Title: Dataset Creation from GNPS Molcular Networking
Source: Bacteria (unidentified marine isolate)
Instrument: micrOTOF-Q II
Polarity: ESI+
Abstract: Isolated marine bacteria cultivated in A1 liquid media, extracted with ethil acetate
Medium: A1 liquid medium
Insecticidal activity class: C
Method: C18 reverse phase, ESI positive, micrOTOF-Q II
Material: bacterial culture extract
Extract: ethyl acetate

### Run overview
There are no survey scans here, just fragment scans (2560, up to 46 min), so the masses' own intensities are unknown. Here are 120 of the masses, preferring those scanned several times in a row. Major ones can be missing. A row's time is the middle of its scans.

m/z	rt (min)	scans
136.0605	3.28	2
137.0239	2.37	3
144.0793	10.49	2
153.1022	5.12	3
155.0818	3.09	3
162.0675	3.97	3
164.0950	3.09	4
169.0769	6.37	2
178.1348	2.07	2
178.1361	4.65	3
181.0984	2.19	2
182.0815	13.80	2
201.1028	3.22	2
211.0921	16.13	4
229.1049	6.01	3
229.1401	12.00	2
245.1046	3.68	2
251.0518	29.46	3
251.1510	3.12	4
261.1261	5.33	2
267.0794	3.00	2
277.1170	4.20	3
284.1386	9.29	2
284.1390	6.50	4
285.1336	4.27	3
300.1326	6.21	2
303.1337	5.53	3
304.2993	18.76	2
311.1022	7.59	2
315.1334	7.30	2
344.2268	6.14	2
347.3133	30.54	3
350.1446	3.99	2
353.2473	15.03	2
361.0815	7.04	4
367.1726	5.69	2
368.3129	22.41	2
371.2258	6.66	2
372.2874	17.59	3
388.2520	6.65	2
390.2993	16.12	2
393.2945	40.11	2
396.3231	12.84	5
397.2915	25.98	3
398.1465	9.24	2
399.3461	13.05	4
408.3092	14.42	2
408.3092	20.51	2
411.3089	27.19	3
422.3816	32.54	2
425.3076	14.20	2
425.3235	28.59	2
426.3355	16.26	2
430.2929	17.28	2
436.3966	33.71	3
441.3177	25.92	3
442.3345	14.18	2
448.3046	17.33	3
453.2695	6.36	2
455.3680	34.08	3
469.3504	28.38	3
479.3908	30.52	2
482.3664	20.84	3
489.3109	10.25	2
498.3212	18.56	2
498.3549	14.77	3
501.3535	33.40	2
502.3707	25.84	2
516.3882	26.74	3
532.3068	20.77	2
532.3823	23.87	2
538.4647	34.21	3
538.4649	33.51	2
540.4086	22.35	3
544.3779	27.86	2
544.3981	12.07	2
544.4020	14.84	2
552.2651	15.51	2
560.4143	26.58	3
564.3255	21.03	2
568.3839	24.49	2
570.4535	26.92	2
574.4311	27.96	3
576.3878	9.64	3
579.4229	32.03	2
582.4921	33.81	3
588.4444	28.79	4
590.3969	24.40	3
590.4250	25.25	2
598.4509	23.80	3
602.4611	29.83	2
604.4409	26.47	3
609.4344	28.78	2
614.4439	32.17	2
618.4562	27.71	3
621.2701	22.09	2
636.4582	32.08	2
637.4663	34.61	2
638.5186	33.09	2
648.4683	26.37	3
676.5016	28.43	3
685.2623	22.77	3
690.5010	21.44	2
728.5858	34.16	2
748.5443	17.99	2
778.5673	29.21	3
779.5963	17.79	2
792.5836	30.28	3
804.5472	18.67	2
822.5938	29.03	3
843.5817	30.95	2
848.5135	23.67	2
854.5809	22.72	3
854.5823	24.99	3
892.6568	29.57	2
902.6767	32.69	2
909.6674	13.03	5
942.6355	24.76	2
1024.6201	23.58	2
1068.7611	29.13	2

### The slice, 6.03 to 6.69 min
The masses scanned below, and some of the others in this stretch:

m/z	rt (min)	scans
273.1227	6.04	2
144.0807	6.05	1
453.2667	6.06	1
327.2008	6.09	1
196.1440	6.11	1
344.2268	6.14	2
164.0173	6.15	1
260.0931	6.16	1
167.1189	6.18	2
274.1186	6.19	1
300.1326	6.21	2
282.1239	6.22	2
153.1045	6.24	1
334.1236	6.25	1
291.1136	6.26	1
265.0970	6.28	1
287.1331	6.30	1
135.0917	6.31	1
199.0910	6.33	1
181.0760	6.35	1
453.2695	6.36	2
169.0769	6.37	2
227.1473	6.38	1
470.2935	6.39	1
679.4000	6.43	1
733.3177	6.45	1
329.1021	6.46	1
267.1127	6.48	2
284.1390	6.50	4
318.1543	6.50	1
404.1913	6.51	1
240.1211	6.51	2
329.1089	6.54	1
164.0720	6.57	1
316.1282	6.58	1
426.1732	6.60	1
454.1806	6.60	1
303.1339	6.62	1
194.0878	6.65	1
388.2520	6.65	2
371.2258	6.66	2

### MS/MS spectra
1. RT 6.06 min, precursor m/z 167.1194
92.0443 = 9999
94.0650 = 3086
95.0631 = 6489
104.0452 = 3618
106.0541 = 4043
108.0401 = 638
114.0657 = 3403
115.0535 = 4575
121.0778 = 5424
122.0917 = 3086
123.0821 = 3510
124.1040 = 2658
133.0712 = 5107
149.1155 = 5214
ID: Neutral losses: C2H6O to 121.0778.

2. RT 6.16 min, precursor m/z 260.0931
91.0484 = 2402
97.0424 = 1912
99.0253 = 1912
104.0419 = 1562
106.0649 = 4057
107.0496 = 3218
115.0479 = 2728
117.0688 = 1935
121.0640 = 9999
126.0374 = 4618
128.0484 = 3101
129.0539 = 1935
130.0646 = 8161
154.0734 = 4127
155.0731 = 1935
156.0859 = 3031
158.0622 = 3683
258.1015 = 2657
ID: Neutral losses: C5H8O4 to 128.0484.

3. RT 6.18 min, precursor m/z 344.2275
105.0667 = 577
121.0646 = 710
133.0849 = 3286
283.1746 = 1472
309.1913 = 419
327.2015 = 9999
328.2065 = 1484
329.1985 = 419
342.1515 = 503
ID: C14H30O8, seen as [M+NH4]+; assigned to heptaethylene glycol, OCCOCCOCCOCCOCCOCCOCCO. Confidence 0.92. Likely class: Organooxygen compounds.
Possible structures for C14H30O8 [M+NH4]+ (probability):
heptaethylene glycol, OCCOCCOCCOCCOCCOCCOCCO 0.92
none of these 0.08
Annotated peaks:
327.2015: C14H31O8+
309.1913: C14H29O7+
283.1746: C12H27O7+ from *OCCOCCOCCOCCOCCOCCO
133.0849: C6H13O3+ from *CCOCCOCCO
121.0646: C8H9O+

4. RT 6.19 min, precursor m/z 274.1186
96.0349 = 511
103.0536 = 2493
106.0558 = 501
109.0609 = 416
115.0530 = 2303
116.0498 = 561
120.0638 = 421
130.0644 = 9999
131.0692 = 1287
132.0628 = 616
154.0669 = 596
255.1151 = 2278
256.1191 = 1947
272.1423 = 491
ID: Best ion formula, uncertain: C14H16N3O3+. Confidence 0.58.
Annotated peaks:
130.0644: C9H8N+
120.0638: C4H10NO3+
116.0498: C8H6N+
115.0530: C9H7+
109.0609: C2H9N2O3+
103.0536: C8H7+

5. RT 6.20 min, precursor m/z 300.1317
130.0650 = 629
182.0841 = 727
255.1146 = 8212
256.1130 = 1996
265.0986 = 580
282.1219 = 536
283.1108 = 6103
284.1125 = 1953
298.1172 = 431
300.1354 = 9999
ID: Ion C16H18N3O3+, likely [M+H]+ of C16H17N3O3; structure open.

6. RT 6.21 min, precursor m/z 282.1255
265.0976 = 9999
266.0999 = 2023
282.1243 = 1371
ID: Elutes with scan 5, and together they fit one molecule, C16H17N3O3, as [M+H]+ there and [M+H-H2O]+ here. That would make the ion C16H16N3O2+.
Annotated peaks:
282.1243: C16H16N3O2+ (precursor)
265.0976: C16H13N2O2+

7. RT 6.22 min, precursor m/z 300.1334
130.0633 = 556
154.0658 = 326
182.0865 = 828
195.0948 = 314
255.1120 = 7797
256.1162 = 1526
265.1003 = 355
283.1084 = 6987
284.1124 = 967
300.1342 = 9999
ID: Ion C16H18N3O3+, likely [M+H]+ of C16H17N3O3; structure open. Confidence 0.96.
Annotated peaks:
300.1342: C16H18N3O3+ (precursor)
283.1084: C16H15N2O3+
255.1120: C15H15N2O2+
154.0658: C11H8N+
130.0633: C9H8N+

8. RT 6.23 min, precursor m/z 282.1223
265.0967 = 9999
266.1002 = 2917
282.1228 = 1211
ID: Elutes with scan 5, and together they fit one molecule, C16H17N3O3, as [M+H]+ there and [M+H-H2O]+ here. The ion is then C16H16N3O2+.
Annotated peaks:
282.1228: C16H16N3O2+ (precursor)
265.0967: C16H13N2O2+

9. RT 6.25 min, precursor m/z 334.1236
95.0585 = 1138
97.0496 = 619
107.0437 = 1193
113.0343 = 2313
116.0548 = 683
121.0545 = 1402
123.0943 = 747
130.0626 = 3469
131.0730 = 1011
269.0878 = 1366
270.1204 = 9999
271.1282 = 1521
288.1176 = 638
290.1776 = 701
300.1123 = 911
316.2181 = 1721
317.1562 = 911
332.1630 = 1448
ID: Tentative formulas, best first: C16H20N3O3S+ 0.61. The first would be C16H19N3O3S as [M+H]+. Assuming C16H20N3O3S+: assigned product ions: 288.1176 C15H18N3OS+, 270.1204 C15H16N3O2+, 269.0878 C15H13N2O3+, 113.0343 C4H5N2O2+, 107.0437 C2H7N2O3+, 95.0585 C5H7N2+.

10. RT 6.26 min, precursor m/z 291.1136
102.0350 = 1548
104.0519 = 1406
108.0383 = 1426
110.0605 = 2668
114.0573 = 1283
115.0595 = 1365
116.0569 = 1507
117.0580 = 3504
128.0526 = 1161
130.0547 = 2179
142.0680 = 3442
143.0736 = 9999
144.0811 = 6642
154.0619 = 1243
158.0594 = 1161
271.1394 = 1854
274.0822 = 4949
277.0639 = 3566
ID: Best ion formula, uncertain: C18H15N2O2+. A better scan would help confirm this. Confidence 0.72.
Possible structures for C18H14N2O2 [M+H]+ (probability):
O=C1c2ccccc2C(=O)N1CCc1c[nH]c2ccccc12 0.13
none of these 0.87
Annotated peaks:
274.0822: C18H12NO2+
158.0594: C10H8NO+
144.0811: C10H10N+
110.0605: C6H8NO+
102.0350: C7H4N+

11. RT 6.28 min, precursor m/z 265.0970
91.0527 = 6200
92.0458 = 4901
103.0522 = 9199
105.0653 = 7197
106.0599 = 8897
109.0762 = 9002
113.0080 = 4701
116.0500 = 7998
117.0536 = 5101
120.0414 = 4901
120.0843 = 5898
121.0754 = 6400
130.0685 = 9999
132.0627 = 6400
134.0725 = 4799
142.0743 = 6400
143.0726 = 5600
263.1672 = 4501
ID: Tentative formulas, best first: C8H17N4O4S+ 0.08. Low-mass fragments fit 117.0536 C5H9O3+, 109.0762 C6H9N2+.

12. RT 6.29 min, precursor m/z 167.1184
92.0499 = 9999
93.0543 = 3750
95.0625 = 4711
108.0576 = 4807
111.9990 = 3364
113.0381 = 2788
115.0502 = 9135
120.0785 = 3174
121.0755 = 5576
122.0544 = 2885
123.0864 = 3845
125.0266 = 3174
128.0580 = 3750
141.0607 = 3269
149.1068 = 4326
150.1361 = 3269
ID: Ion C9H15N2O+, likely [M+H]+ of C9H14N2O; structure open. Much of the strong signal is not assigned to this ion.

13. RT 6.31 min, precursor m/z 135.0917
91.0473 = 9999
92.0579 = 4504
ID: Best ion formula, uncertain: C8H11N2+. Another ion of the same compound would help confirm this. Much of the strong signal is not assigned to this ion.

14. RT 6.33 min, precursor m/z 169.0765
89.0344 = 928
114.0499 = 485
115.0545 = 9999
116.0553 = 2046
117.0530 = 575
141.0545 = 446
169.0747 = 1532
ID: [M+H]+ of C11H8N2; best candidate, uncertain: Norharman, c1ccc2c(c1)[nH]c1cnccc12. A better scan would help confirm this. Confidence 0.55.
Possible structures for C11H8N2 [M+H]+ (probability):
Norharman, c1ccc2c(c1)[nH]c1cnccc12 0.55
5-Carboline, c1ccc2c(c1)[nH]c1ccncc12 0.04
none of these 0.41
Annotated peaks:
169.0747: C11H9N2+ (precursor)
115.0545: C9H7+

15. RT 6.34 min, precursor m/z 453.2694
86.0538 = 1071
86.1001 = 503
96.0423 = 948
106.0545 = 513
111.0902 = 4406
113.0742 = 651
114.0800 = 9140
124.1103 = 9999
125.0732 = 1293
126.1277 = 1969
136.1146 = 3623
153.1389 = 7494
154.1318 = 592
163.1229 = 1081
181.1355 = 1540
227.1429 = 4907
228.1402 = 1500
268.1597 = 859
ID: Low-mass fragments fit 153.1389 C9H17N2+, 126.1277 C8H16N+.

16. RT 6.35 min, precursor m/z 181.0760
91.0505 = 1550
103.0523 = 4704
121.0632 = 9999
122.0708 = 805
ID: Best ion formula, uncertain: C12H9N2+. Another ion of the same compound would help confirm this. Much of the strong signal is not assigned to this ion.

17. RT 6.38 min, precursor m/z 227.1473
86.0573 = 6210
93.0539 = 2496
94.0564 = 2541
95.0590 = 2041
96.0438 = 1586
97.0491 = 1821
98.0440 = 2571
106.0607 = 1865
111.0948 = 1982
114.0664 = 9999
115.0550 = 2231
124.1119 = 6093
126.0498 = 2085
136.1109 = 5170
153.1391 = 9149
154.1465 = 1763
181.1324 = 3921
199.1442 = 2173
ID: Low-mass fragments fit 153.1391 C9H17N2+, 93.0539 C3H9O3+.

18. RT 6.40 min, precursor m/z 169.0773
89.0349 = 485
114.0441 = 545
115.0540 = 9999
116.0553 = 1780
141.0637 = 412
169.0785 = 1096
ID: Ion C11H9N2+, likely [M+H]+ of C11H8N2; structure open. Confidence 0.90.
Possible structures for C11H8N2 [M+H]+ (probability):
Norharman, c1ccc2c(c1)[nH]c1cnccc12 0.06
Carboline, c1ccc2c(c1)[nH]c1ncccc12 0.05
none of these 0.89
Annotated peaks:
115.0540: C9H7+

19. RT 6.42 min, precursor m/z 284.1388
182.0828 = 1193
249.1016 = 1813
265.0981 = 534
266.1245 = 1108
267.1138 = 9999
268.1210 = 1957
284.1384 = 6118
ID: Reads as metal adduct ion. Confidence 0.69.

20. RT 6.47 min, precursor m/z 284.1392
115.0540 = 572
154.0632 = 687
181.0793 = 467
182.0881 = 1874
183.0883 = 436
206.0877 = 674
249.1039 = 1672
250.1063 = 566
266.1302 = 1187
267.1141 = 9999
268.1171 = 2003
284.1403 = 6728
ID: Ion C16H18N3O2+, likely [M+H]+ of C16H17N3O2; structure open. Confidence 0.99.
Possible structures for C16H17N3O2 [M+H]+ (probability):
NC(=O)C(CCO)Cc1nccc2c1[nH]c1ccccc12 (in silico) 0.16
none of these 0.84
Annotated peaks:
284.1403: C16H18N3O2+ (precursor)
267.1141: C16H15N2O2+
266.1302: C16H16N3O+
249.1039: C16H13N2O+
154.0632: C11H8N+
115.0540: C9H7+

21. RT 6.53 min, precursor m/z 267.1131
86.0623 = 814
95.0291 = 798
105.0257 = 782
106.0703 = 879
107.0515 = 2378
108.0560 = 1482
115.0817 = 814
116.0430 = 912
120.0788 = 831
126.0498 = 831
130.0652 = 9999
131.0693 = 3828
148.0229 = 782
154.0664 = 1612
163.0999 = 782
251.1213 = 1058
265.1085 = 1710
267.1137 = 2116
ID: Comes out with scan 20, and the two masses fit one molecule, C16H17N3O2, as [M+H]+ there and [M+H-NH3]+ here. The ion is then C16H15N2O2+.
Annotated peaks:
130.0652: C9H8N+
120.0788: C8H10N+

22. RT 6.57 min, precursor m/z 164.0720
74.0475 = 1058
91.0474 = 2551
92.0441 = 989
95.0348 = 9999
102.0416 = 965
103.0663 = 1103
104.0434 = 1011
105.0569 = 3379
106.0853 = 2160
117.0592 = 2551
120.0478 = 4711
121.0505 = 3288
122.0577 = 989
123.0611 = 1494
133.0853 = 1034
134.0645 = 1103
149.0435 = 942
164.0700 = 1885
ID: Best ion formula, uncertain: C9H10NO2+.

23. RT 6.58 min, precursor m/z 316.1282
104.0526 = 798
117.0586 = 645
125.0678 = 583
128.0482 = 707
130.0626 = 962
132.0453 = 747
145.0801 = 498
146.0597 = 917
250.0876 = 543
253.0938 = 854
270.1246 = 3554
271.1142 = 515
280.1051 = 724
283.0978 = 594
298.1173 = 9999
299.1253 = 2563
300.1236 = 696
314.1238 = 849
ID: Ion C16H18N3O4+, likely [M+H]+ of C16H17N3O4; structure open. Confidence 0.91.
Possible structures for C16H17N3O4 [M+H]+ (probability):
Asperochramide D, O=C1NC(CC2(O)C(=O)Nc3ccccc32)C(=O)N2CCCC12 0.19
O=C1C2CCCN2C(=O)C2(O)CC3(O)c4ccccc4NC3N12 (in silico) 0.03
O=C1C2C(O)C3(O)c4ccccc4NC3N2C(=O)C2CCCN12 (in silico) 0.03
none of these 0.75
Annotated peaks:
298.1173: C16H16N3O3+
280.1051: C16H14N3O2+
270.1246: C15H16N3O2+
253.0938: C15H13N2O2+
146.0597: C9H8NO+
132.0453: C8H6NO+
128.0482: C9H6N+

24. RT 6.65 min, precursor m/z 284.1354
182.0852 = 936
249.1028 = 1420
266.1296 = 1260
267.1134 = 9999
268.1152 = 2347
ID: Reads as metal adduct ion. Confidence 0.69.

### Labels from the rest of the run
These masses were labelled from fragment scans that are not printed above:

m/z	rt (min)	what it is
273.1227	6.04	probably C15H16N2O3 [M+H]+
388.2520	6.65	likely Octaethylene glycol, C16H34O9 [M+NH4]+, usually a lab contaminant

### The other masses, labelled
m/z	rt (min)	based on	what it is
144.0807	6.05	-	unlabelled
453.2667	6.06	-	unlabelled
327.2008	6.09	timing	probably [M+H]+ of the molecule that gives 344.2268 (heptaethylene glycol), usually a lab contaminant
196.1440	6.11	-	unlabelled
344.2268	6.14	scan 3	heptaethylene glycol, C14H30O8 [M+NH4]+, usually a lab contaminant
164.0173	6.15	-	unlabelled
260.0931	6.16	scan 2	unlabelled
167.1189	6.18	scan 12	probably C9H14N2O [M+H]+ (the spectrum may be mixed)
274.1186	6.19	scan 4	tentatively C14H16N3O3+
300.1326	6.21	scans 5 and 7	probably C16H17N3O3 [M+H]+
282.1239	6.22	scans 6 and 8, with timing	probably [M+H-H2O]+ of the molecule that gives 300.1326 (C16H17N3O3)
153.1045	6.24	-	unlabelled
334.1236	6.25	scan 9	unlabelled
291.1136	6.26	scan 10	tentatively C18H15N2O2+
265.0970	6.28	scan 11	unlabelled
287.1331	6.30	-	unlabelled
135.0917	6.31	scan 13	tentatively C8H11N2+ (the spectrum may be mixed)
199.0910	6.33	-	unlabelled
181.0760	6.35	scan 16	tentatively C12H9N2+ (the spectrum may be mixed)
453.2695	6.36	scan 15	unlabelled
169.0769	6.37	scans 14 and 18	tentatively Norharman, C11H8N2 [M+H]+
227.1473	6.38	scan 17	unlabelled
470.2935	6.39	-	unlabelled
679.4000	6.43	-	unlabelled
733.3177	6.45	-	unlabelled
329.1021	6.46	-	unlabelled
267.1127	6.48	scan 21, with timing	probably [M+H-NH3]+ of the molecule that gives 284.1390 (C16H17N3O2)
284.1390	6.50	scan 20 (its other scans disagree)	probably C16H17N3O2 [M+H]+
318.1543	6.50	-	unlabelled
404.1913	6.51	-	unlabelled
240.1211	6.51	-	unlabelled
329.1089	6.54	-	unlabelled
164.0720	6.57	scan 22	tentatively C9H10NO2+
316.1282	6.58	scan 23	probably C16H17N3O4 [M+H]+
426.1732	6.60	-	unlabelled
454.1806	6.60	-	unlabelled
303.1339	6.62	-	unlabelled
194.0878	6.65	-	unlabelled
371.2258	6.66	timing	probably [M+H]+ of the molecule that gives 388.2520 (likely Octaethylene glycol), usually a lab contaminant

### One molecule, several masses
- At 6.14 min, 2 masses probably come from one molecule, heptaethylene glycol (C14H30O8), usually a lab contaminant: 344.2268 [M+NH4]+ and 327.2008 [M+H]+.
- At 6.21 min, 2 masses probably come from one molecule, C16H17N3O3: 300.1326 [M+H]+ and 282.1239 [M+H-H2O]+.
- At 6.50 min, 2 masses probably come from one molecule, C16H17N3O2: 284.1390 [M+H]+ and 267.1127 [M+H-NH3]+.
- At 6.65 min, 2 masses probably come from one molecule, likely Octaethylene glycol (C16H34O9), usually a lab contaminant: 388.2520 [M+NH4]+ and 371.2258 [M+H]+.